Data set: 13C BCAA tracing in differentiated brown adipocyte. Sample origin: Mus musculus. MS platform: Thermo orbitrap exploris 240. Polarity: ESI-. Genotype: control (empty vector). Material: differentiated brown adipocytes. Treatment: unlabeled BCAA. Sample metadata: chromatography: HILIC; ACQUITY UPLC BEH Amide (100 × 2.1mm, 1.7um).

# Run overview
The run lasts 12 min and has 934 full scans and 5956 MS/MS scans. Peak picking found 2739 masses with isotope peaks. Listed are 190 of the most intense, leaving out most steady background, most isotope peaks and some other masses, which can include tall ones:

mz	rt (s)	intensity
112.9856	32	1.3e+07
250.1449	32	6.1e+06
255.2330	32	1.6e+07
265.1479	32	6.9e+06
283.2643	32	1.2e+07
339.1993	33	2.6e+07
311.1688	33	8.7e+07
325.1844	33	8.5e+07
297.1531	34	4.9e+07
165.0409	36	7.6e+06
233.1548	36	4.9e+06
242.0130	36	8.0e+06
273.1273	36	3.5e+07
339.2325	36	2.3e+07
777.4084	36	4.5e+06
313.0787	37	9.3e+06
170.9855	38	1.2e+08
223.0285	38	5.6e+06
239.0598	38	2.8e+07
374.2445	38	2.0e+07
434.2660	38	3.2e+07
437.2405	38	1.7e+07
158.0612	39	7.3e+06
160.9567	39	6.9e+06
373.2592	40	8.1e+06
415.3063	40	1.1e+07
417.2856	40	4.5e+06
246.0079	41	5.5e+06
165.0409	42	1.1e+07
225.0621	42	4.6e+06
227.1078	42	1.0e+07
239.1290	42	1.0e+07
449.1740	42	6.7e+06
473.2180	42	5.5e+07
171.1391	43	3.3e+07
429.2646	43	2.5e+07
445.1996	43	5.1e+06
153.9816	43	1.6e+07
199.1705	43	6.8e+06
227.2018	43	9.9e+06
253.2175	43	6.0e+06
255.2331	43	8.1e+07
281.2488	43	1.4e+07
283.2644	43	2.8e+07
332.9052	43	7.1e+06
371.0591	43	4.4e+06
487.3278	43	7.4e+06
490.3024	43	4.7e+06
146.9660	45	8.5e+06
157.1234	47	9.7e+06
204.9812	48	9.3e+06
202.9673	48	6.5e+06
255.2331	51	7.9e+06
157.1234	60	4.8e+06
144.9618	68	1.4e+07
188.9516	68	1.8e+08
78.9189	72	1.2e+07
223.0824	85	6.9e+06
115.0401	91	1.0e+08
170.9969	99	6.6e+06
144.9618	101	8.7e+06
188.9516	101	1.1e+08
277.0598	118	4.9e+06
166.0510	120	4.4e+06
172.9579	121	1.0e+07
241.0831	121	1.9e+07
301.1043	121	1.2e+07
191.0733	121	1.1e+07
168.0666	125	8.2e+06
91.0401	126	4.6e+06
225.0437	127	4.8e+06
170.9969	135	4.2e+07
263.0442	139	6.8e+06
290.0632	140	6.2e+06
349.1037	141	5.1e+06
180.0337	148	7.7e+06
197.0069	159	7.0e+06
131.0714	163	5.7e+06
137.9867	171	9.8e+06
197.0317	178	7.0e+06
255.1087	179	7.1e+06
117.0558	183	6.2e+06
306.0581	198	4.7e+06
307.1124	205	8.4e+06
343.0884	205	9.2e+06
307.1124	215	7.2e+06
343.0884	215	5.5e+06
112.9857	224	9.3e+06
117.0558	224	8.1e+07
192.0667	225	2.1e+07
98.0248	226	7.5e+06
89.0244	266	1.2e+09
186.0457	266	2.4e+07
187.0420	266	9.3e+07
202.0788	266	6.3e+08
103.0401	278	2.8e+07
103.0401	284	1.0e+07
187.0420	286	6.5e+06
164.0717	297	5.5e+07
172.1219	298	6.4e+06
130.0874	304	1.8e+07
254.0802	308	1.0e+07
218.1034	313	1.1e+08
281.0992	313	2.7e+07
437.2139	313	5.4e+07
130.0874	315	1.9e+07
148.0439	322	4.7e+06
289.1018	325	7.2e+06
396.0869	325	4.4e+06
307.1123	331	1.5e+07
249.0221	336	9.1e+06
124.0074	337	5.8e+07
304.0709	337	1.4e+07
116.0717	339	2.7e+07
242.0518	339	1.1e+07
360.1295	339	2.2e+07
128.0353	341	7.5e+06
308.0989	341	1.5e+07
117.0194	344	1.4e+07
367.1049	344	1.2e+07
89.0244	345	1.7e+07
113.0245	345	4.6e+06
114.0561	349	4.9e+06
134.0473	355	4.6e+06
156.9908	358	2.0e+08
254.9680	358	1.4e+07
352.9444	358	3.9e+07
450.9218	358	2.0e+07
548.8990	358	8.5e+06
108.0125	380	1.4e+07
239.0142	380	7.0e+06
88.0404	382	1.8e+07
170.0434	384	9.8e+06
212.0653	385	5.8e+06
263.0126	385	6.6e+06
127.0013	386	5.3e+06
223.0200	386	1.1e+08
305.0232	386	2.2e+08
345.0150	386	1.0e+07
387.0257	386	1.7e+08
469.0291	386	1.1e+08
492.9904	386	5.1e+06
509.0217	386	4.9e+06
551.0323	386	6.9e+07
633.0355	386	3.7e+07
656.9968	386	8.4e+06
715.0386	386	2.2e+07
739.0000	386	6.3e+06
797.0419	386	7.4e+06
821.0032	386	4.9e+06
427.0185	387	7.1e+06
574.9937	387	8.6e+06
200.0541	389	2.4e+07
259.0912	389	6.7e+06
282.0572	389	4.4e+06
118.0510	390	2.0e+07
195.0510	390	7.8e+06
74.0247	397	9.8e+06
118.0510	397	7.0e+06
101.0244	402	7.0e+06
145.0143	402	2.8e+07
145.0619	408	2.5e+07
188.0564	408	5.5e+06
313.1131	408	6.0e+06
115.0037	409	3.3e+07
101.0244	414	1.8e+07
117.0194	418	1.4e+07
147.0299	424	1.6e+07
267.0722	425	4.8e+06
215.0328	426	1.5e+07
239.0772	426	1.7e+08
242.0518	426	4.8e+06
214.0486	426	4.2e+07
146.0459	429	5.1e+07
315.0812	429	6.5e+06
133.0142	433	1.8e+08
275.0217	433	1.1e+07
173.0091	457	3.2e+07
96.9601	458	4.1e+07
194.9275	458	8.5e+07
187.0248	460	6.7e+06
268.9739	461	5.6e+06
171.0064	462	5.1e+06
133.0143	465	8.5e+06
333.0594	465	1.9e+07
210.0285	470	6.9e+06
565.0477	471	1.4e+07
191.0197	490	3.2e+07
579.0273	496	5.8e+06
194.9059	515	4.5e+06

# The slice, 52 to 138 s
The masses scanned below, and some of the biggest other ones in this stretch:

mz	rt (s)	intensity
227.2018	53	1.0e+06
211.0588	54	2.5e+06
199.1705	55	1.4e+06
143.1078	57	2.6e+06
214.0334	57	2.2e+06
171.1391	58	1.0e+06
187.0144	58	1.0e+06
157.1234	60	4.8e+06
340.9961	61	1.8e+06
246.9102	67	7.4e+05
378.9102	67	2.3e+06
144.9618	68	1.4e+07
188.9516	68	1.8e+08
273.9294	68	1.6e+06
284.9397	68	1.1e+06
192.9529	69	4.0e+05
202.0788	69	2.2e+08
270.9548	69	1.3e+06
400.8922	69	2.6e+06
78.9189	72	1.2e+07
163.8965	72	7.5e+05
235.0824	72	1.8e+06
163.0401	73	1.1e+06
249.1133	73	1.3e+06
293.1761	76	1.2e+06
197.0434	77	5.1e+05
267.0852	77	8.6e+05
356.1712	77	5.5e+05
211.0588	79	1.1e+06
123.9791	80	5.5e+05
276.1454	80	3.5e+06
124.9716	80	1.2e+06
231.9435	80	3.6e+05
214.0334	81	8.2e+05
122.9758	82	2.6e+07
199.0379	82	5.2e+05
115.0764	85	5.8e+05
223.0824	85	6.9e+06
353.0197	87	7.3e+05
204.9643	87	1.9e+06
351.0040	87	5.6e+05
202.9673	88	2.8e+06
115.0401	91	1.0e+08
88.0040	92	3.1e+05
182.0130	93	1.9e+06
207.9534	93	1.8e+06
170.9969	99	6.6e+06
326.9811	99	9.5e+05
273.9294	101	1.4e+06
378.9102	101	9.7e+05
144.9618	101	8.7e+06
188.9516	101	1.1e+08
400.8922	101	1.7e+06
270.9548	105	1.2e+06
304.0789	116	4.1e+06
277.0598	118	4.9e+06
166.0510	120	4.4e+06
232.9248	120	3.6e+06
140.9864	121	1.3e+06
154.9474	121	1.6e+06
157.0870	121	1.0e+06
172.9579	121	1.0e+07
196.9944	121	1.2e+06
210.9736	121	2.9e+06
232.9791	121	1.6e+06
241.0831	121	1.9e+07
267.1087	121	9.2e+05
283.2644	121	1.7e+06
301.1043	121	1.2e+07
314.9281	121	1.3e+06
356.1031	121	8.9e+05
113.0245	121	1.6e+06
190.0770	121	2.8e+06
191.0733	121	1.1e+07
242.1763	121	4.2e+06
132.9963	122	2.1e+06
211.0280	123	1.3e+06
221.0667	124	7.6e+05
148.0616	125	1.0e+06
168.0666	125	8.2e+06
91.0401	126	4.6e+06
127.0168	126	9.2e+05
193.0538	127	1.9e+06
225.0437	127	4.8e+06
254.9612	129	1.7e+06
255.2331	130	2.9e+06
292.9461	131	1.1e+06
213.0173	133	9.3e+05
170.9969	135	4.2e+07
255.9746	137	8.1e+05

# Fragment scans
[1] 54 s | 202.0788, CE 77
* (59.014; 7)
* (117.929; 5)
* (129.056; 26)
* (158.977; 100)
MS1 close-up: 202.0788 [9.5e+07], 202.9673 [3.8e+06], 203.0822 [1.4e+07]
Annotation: Unassigned.

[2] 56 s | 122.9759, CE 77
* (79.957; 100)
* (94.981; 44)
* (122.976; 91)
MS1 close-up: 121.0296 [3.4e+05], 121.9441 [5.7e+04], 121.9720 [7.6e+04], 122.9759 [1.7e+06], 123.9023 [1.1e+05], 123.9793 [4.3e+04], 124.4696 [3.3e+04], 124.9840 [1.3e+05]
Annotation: Ion C2H3O4S-, likely [M-H]- of C2H4O4S; structure open. Confidence 1.00. Class: Organic sulfonic acids and derivatives.
Peak assignments: 94.981 CH3O3S- (CO lost); 122.976 C2H3O4S- (precursor)
Possible structures for C2H4O4S [M-H]- (probability): 48% Sulfoacetaldehyde, O=CCS(=O)(=O)O; 4% oxirane-2-sulfonic acid, O=S(=O)(O)C1CO1; 48% something else

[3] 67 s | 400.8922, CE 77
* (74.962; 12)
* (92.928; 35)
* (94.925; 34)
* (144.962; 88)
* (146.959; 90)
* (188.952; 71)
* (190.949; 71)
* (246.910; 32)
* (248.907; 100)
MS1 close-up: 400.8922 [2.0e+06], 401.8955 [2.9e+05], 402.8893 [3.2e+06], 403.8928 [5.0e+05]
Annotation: Reads as inorganic or metal-containing ion. Confidence 0.80.

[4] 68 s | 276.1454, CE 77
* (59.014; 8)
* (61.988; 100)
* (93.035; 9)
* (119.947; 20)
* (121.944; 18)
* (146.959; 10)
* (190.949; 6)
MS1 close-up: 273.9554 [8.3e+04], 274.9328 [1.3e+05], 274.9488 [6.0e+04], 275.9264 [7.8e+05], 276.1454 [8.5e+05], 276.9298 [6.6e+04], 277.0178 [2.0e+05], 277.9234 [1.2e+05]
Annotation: Formula candidates: C12H22NO6- 0.61. If C12H22NO6-: fragment formulas: 93.035 C6H5O-, 59.014 C2H3O2-.

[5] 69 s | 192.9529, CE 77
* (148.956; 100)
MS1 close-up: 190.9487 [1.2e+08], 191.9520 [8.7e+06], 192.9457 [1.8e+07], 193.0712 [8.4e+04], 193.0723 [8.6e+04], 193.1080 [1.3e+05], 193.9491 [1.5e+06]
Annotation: Reads as inorganic or metal-containing ion. Confidence 0.65. The spectrum may be mixed.

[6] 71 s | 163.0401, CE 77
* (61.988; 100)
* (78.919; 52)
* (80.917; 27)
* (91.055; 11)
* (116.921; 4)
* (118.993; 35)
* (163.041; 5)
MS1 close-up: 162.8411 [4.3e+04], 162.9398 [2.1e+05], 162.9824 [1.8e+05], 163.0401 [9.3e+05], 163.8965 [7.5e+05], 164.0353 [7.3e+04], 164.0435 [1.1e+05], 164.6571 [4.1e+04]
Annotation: Composition C9H7O3-; not identified further. Much of the strong signal is not assigned to this ion.

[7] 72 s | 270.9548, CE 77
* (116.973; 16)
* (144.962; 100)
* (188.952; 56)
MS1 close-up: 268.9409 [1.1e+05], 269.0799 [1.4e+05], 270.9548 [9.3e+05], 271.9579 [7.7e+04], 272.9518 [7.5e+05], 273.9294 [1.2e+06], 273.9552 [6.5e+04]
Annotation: Reads as inorganic or metal-containing ion. Confidence 0.80.

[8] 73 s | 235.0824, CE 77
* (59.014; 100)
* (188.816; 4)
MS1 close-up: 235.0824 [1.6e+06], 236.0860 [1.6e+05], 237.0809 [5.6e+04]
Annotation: Composition C9H15O7-; not identified further. Confidence 0.98.
Peak assignments: 59.014 C2H3O2-

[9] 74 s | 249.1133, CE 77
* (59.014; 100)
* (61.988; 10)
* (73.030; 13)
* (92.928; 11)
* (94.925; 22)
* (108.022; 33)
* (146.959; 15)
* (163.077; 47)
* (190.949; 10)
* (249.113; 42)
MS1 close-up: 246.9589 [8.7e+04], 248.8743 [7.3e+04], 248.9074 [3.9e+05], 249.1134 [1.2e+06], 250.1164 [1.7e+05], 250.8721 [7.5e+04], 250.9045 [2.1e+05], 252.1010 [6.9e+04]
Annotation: Ion C14H17O4-, likely [M-H]- of C14H18O4; structure open. Confidence 0.91.
Peak assignments: 59.014 C2H3O2-; 73.030 C3H5O2-; 108.022 C6H4O2-•; 163.077 C10H11O2- (C4H6O2 lost); 249.113 C14H17O4- (precursor)

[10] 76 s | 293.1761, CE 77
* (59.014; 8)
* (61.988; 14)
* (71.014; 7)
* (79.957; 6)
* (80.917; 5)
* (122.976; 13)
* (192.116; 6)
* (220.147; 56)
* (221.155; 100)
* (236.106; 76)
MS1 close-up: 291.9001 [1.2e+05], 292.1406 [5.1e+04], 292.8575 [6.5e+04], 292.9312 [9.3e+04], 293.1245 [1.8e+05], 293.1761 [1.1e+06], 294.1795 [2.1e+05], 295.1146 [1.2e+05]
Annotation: Composition C17H25O4-; not identified further. Confidence 1.00.
Peak assignments: 59.014 C2H3O2-; 71.014 C3H3O2-; 220.147 C14H20O2-•; 221.155 C14H21O2- (C3H4O2 lost); 236.106 C13H16O4-•

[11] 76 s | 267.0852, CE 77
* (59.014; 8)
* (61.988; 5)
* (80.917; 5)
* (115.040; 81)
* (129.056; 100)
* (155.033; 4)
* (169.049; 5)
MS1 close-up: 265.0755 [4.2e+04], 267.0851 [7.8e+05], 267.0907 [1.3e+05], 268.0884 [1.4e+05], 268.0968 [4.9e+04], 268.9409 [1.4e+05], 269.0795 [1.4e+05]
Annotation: Low-mass fragments fit 129.056 C6H9O3-, 115.040 C5H7O3-, 59.014 C2H3O2-.

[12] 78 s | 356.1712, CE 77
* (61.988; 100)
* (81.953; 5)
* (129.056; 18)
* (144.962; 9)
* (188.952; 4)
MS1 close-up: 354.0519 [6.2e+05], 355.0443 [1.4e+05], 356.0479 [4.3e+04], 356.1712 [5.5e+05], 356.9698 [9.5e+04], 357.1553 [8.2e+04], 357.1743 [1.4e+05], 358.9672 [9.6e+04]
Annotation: Formula candidates: C17H26NO7- 0.80. Low-mass fragments fit 129.056 C6H9O3-.

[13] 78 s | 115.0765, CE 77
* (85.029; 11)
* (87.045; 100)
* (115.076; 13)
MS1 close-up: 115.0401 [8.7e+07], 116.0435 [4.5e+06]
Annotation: Ion C6H11O2-, likely [M-H]- of C6H12O2; structure open. This scan alone may not settle the call. Confidence 0.82. The spectrum may be mixed.
Peak assignments: 85.029 C4H5O2- (C2H6 lost); 87.045 C4H7O2- (C2H4 lost); 115.076 C6H11O2- (precursor)
Possible structures for C6H12O2 [M-H]- (probability): 32% hexanoate, CCCCCC(=O)O; 14% 2-Methylvaleric Acid, CCCC(C)C(=O)O; 13% 2-ethylbutyric acid, CCC(CC)C(=O)O; 41% something else

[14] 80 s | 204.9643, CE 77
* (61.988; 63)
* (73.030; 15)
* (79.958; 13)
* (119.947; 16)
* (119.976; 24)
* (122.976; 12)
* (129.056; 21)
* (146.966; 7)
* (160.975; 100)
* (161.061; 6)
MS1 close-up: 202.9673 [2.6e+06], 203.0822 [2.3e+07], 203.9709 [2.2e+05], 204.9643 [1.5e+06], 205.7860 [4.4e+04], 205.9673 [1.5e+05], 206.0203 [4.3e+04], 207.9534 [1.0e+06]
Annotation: Reads as inorganic or metal-containing ion. Confidence 0.80.

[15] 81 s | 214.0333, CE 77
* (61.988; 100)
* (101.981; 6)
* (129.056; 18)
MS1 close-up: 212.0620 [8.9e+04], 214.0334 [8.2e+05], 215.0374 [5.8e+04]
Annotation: Formula candidates: C6H7F3NO4- 0.09.

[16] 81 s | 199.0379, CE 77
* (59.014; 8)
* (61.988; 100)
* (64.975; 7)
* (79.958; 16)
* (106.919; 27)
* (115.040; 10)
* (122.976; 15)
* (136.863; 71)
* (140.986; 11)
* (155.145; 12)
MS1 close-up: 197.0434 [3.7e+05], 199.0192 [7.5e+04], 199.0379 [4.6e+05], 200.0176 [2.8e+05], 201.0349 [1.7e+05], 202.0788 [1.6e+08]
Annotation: Reads as inorganic or metal-containing ion. Confidence 0.80.

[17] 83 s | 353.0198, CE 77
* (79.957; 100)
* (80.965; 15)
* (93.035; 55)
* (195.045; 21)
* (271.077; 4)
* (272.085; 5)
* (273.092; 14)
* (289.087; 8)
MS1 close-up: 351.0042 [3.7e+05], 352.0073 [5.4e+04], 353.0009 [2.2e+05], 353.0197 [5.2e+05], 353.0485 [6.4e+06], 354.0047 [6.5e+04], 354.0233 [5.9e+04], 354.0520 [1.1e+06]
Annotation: Formula candidates: C12H9N4O7S- 0.46. Low-mass fragments fit 93.035 C6H5O-. Possible markers: 93.035 (phenolate). The spectrum may be mixed.

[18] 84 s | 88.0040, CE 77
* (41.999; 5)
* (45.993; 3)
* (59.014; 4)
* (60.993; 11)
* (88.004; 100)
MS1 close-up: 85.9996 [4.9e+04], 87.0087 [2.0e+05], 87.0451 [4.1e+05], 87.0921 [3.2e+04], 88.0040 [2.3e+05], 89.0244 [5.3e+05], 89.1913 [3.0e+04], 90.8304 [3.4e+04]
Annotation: Composition C2H2NO3-; not identified further. Confidence 1.00. Class: Carboxylic acids and derivatives.
Peak assignments: 41.999 CNO- (CH2O2 lost); 60.993 CHO3- (HCN lost); 88.004 C2H2NO3- (precursor)

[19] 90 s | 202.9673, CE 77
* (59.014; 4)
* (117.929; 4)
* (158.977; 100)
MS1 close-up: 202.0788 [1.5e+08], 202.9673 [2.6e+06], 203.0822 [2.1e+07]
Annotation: Ion C8H5Cl2O2-, likely [M-H]- of C8H6Cl2O2; structure open. Confidence 0.98.
Peak assignments: 59.014 C2H3O2-; 158.977 C7H5Cl2- (CO2 lost)

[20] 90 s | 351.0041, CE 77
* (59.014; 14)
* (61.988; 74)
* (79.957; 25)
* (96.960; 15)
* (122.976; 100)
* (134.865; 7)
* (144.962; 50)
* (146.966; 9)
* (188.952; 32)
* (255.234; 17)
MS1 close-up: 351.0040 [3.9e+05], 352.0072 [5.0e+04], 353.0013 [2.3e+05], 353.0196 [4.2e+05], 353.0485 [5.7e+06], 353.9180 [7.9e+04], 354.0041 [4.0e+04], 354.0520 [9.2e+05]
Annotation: Reads as inorganic or metal-containing ion. Confidence 0.80.

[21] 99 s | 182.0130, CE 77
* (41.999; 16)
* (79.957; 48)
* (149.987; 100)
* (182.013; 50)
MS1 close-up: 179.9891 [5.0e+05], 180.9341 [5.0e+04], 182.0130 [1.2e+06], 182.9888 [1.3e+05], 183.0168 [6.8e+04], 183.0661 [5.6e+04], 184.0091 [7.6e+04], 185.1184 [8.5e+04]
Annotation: [M-H]- of C4H9NO5S, probably 2-(methoxycarbonylamino)ethanesulfonic acid, COC(=O)NCCS(=O)(=O)O. Confidence 0.79.
Peak assignments: 41.999 CNO- cyanate; 149.987 C3H4NO4S- (CH4O lost); 182.013 C4H8NO5S- (precursor)
Possible structures for C4H9NO5S [M-H]- (probability): 79% 2-(methoxycarbonylamino)ethanesulfonic acid, COC(=O)NCCS(=O)(=O)O; 21% something else

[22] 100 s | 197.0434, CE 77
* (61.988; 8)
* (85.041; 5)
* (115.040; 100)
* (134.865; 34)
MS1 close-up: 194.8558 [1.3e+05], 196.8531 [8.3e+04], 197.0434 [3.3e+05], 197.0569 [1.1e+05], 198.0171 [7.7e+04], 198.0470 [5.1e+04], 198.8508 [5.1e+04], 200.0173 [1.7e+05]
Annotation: Likely magnesium adduct ion: MgC9H10O2Na-. Confidence 0.53.

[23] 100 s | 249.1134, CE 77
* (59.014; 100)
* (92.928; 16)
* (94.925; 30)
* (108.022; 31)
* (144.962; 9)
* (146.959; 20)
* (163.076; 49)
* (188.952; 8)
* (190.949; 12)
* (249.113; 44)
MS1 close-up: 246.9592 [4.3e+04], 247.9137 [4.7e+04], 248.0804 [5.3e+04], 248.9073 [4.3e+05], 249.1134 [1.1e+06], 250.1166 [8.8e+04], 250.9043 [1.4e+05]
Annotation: Ion C14H17O4-, likely [M-H]- of C14H18O4; structure open. Confidence 0.91.
Peak assignments: 59.014 C2H3O2-; 108.022 C6H4O2-•; 163.076 C10H11O2- (C4H6O2 lost); 249.113 C14H17O4- (precursor)

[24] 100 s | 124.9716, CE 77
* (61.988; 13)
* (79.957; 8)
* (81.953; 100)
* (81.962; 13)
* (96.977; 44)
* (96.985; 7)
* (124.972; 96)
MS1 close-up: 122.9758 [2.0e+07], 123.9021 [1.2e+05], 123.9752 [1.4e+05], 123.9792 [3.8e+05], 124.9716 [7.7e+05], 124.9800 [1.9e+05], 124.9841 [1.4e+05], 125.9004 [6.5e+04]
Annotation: Reads as inorganic or metal-containing ion. Confidence 0.80.

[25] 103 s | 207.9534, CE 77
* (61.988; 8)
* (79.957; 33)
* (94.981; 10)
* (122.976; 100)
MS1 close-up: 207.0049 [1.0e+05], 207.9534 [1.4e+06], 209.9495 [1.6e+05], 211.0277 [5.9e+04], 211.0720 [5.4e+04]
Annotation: Reads as inorganic or metal-containing ion. Confidence 0.80.

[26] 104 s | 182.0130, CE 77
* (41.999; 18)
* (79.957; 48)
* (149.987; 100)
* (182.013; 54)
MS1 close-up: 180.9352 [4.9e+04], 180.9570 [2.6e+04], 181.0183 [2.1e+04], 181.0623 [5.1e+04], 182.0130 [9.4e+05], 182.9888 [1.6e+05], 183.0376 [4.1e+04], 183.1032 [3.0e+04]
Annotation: [M-H]- of C4H9NO5S, probably 2-(methoxycarbonylamino)ethanesulfonic acid, COC(=O)NCCS(=O)(=O)O. Confidence 0.79. Class: Organic sulfonic acids and derivatives.
Peak assignments: 41.999 CNO- cyanate; 149.987 C3H4NO4S- (CH4O lost); 182.013 C4H8NO5S- (precursor)
Possible structures for C4H9NO5S [M-H]- (probability): 79% 2-(methoxycarbonylamino)ethanesulfonic acid, COC(=O)NCCS(=O)(=O)O; 21% something else

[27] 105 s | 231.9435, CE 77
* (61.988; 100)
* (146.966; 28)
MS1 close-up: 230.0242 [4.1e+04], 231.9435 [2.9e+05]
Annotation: Likely salt cluster ion: N3O9Na2-. Confidence 0.97.

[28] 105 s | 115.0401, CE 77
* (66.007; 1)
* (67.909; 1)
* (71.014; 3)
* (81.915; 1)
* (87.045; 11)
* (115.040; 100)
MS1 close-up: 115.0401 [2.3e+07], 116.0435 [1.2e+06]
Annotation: Tentatively 2-Oxopentanoic acid, CCCC(=O)C(=O)O or a related isomer (C5H8O3, [M-H]-). Confidence 0.52.
Peak assignments: 71.014 C3H3O2- (C2H4O lost); 87.045 C4H7O2- (CO lost); 115.040 C5H7O3- (precursor)
Possible structures for C5H8O3 [M-H]- (probability): 48% 2-Oxopentanoic acid, CCCC(=O)C(=O)O; 52% something else

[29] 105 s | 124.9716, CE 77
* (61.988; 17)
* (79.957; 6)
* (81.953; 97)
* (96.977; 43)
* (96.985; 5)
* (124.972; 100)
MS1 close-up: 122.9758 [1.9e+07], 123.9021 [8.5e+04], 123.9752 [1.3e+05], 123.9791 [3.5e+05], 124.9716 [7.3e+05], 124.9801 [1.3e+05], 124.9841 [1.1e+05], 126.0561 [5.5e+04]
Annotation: Reads as inorganic or metal-containing ion. Confidence 0.80.

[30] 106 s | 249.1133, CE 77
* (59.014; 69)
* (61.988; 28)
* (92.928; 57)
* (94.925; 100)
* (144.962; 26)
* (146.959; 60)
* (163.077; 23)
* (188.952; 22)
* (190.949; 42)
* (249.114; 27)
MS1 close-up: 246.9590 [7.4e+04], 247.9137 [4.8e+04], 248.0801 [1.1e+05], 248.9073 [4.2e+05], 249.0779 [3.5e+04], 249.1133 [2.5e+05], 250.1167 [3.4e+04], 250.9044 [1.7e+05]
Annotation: Composition C14H17O4-; not identified further. Much of the strong signal is not assigned to this ion. The spectrum may be mixed.

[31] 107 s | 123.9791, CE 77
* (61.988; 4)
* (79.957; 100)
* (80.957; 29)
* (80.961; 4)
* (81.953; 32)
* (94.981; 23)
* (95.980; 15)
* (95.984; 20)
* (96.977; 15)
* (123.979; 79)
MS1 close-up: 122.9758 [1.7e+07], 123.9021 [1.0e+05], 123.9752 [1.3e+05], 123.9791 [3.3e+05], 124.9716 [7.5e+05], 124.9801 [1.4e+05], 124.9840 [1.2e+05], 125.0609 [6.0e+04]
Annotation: Ion C2H3O4S-, likely [M-H]- of C2H4O4S; structure open. What was isolated is the M+1 isotope of that ion. Confidence 0.93.

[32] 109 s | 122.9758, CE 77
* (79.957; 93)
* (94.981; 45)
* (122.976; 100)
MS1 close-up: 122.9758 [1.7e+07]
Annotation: Ion C2H3O4S-, likely [M-H]- of C2H4O4S; structure open. Confidence 1.00.
Peak assignments: 94.981 CH3O3S- (CO lost); 122.976 C2H3O4S- (precursor)
Possible structures for C2H4O4S [M-H]- (probability): 48% Sulfoacetaldehyde, O=CCS(=O)(=O)O; 4% oxirane-2-sulfonic acid, O=S(=O)(O)C1CO1; 48% something else

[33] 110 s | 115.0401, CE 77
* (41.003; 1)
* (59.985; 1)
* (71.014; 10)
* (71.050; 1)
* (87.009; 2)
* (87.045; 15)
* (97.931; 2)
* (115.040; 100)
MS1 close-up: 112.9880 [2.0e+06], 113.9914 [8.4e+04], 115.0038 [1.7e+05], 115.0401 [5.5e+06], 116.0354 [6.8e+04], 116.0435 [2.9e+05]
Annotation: Ion C5H7O3-, likely [M-H]- of C5H8O3; structure open. Confidence 0.91.
Peak assignments: 41.003 C2HO- (C3H6O2 lost); 71.014 C3H3O2- (C2H4O lost); 71.050 C4H7O- (CO2 lost); 87.009 C3H3O3- (C2H4 lost); 87.045 C4H7O2- (CO lost); 115.040 C5H7O3- (precursor)

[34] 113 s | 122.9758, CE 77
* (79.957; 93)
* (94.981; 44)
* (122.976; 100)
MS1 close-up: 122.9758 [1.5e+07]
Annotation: Ion C2H3O4S-, likely [M-H]- of C2H4O4S; structure open. Confidence 1.00. Class: Organic sulfonic acids and derivatives.
Peak assignments: 94.981 CH3O3S- (CO lost); 122.976 C2H3O4S- (precursor)
Possible structures for C2H4O4S [M-H]- (probability): 48% Sulfoacetaldehyde, O=CCS(=O)(=O)O; 4% oxirane-2-sulfonic acid, O=S(=O)(O)C1CO1; 48% something else

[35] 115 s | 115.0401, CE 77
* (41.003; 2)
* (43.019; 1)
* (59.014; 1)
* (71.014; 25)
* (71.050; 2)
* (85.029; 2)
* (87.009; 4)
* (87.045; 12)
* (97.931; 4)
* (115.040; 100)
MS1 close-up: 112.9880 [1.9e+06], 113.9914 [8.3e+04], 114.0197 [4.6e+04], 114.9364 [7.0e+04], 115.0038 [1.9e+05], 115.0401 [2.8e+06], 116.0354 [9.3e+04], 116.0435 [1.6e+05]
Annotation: Ion C5H7O3-, likely [M-H]- of C5H8O3; structure open. Confidence 0.95.
Peak assignments: 41.003 C2HO- (C3H6O2 lost); 43.019 C2H3O- (C3H4O2 lost); 59.014 C2H3O2- (C3H4O lost); 71.014 C3H3O2- (C2H4O lost); 71.050 C4H7O- (CO2 lost); 85.029 C4H5O2- (CH2O lost); 87.009 C3H3O3- (C2H4 lost); 87.045 C4H7O2- (CO lost); 115.040 C5H7O3- (precursor)

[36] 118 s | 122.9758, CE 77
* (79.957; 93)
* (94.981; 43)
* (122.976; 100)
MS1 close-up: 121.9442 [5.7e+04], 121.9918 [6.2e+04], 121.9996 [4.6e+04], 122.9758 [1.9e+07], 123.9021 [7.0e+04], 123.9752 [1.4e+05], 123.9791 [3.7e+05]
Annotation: Ion C2H3O4S-, likely [M-H]- of C2H4O4S; structure open. Confidence 1.00. Class: Organic sulfonic acids and derivatives.
Peak assignments: 94.981 CH3O3S- (CO lost); 122.976 C2H3O4S- (precursor)
Possible structures for C2H4O4S [M-H]- (probability): 48% Sulfoacetaldehyde, O=CCS(=O)(=O)O; 4% oxirane-2-sulfonic acid, O=S(=O)(O)C1CO1; 48% something else

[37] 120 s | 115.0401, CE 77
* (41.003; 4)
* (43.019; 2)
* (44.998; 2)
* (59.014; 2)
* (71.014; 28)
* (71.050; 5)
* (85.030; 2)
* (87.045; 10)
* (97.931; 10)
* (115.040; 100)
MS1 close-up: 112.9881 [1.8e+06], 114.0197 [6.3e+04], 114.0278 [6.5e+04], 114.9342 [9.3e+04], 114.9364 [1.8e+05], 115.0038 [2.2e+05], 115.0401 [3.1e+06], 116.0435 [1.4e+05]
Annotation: Composition C5H7O3-; not identified further. Confidence 0.98.
Peak assignments: 41.003 C2HO- (C3H6O2 lost); 43.019 C2H3O- (C3H4O2 lost); 44.998 CHO2- (C4H6O lost); 59.014 C2H3O2- (C3H4O lost); 71.014 C3H3O2- (C2H4O lost); 71.050 C4H7O- (CO2 lost); 85.030 C4H5O2- (CH2O lost); 87.045 C4H7O2- (CO lost); 115.040 C5H7O3- (precursor)

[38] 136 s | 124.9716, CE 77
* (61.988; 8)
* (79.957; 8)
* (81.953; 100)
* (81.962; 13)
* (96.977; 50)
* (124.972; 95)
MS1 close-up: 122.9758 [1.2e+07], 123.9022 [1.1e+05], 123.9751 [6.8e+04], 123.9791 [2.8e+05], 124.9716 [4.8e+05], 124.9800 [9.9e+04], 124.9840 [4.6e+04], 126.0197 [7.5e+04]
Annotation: Reads as inorganic or metal-containing ion. Confidence 0.80.

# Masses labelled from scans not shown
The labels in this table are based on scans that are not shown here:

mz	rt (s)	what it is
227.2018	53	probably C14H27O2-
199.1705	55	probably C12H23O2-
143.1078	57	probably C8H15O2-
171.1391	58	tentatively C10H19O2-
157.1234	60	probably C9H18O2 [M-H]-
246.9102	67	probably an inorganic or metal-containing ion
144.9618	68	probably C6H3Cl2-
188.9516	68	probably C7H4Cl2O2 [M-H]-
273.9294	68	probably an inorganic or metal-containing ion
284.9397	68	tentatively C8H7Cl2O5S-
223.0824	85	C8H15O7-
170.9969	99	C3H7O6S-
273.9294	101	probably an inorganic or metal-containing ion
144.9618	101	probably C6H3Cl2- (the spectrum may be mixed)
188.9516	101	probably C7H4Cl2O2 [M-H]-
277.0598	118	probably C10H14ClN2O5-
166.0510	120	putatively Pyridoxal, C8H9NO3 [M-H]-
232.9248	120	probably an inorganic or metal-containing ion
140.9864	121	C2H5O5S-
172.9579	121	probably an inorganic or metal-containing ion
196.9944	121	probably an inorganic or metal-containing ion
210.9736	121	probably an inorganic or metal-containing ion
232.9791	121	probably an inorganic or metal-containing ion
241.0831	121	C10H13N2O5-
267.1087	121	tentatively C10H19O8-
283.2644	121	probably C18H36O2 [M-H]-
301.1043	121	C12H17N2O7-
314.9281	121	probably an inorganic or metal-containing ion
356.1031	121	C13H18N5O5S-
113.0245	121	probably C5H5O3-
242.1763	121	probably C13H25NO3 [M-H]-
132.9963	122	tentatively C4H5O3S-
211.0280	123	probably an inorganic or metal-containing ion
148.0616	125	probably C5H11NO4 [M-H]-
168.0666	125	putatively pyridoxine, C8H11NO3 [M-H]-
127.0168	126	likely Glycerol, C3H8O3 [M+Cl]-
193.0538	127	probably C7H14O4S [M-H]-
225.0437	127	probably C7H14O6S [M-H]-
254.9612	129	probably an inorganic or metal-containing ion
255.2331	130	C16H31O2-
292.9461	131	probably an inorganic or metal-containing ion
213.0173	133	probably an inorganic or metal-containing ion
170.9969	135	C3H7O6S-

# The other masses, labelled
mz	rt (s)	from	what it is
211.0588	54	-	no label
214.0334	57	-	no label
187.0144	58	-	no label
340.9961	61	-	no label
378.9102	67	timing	probably [2M-H]- of the molecule that gives 188.9516 (C7H4Cl2O2)
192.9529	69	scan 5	probably an inorganic or metal-containing ion
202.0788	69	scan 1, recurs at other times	no label (perhaps background, or a peak's tail)
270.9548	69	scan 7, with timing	probably [M-H+CH3COONa]- of the molecule that gives 188.9516 (C7H4Cl2O2)
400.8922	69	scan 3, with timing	probably [2M+Na-2H]- of the molecule that gives 188.9516 (C7H4Cl2O2)
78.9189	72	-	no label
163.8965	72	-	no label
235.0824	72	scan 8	C9H15O7-
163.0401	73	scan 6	probably C9H7O3- (the spectrum may be mixed)
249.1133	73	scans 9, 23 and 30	probably C14H18O4 [M-H]-
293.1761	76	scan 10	C17H25O4-
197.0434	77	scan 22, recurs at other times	probably a magnesium adduct ion (perhaps background, or a peak's tail)
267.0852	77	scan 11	no label
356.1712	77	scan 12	no label
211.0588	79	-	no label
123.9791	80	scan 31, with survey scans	probably an isotope peak of 122.9758
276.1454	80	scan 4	no label
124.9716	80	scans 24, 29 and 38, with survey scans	probably an isotope peak of 122.9758
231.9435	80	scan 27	probably a salt cluster ion
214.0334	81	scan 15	no label
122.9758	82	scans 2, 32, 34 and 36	probably C2H4O4S [M-H]-
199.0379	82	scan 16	probably an inorganic or metal-containing ion
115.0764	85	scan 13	probably C6H12O2 [M-H]- (the spectrum may be mixed)
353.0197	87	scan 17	no label
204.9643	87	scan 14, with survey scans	probably an isotope peak of 202.9673
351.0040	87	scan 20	probably an inorganic or metal-containing ion
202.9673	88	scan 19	probably C8H6Cl2O2 [M-H]-
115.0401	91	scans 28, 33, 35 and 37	tentatively 2-Oxopentanoic acid or an isomer, C5H8O3 [M-H]-
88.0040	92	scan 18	C2H2NO3-
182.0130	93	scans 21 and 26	likely 2-(methoxycarbonylamino)ethanesulfonic acid, C4H9NO5S [M-H]-
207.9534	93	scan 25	probably an inorganic or metal-containing ion
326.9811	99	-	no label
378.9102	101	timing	probably [2M-H]- of the molecule that gives 188.9516 (C7H4Cl2O2)
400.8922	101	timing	probably [2M+Na-2H]- of the molecule that gives 188.9516 (C7H4Cl2O2)
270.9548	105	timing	probably [M-H+CH3COONa]- of the molecule that gives 188.9516 (C7H4Cl2O2)
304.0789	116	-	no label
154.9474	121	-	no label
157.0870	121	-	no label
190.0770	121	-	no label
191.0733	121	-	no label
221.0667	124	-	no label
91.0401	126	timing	probably [M-H]- of the molecule that gives 127.0168 (likely Glycerol)
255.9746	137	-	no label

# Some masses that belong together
- At 68 s, 4 masses probably come from one molecule, C7H4Cl2O2: 188.9516 [M-H]-, 270.9548 [M-H+CH3COONa]-, 378.9102 [2M-H]- and 400.8922 [2M+Na-2H]-.
- At 101 s, 4 masses probably come from one molecule, C7H4Cl2O2: 188.9516 [M-H]-, 270.9548 [M-H+CH3COONa]-, 378.9102 [2M-H]- and 400.8922 [2M+Na-2H]-.
- At 126 s, 2 masses probably come from one molecule, likely Glycerol (C3H8O3): 127.0168 [M+Cl]- and 91.0401 [M-H]-.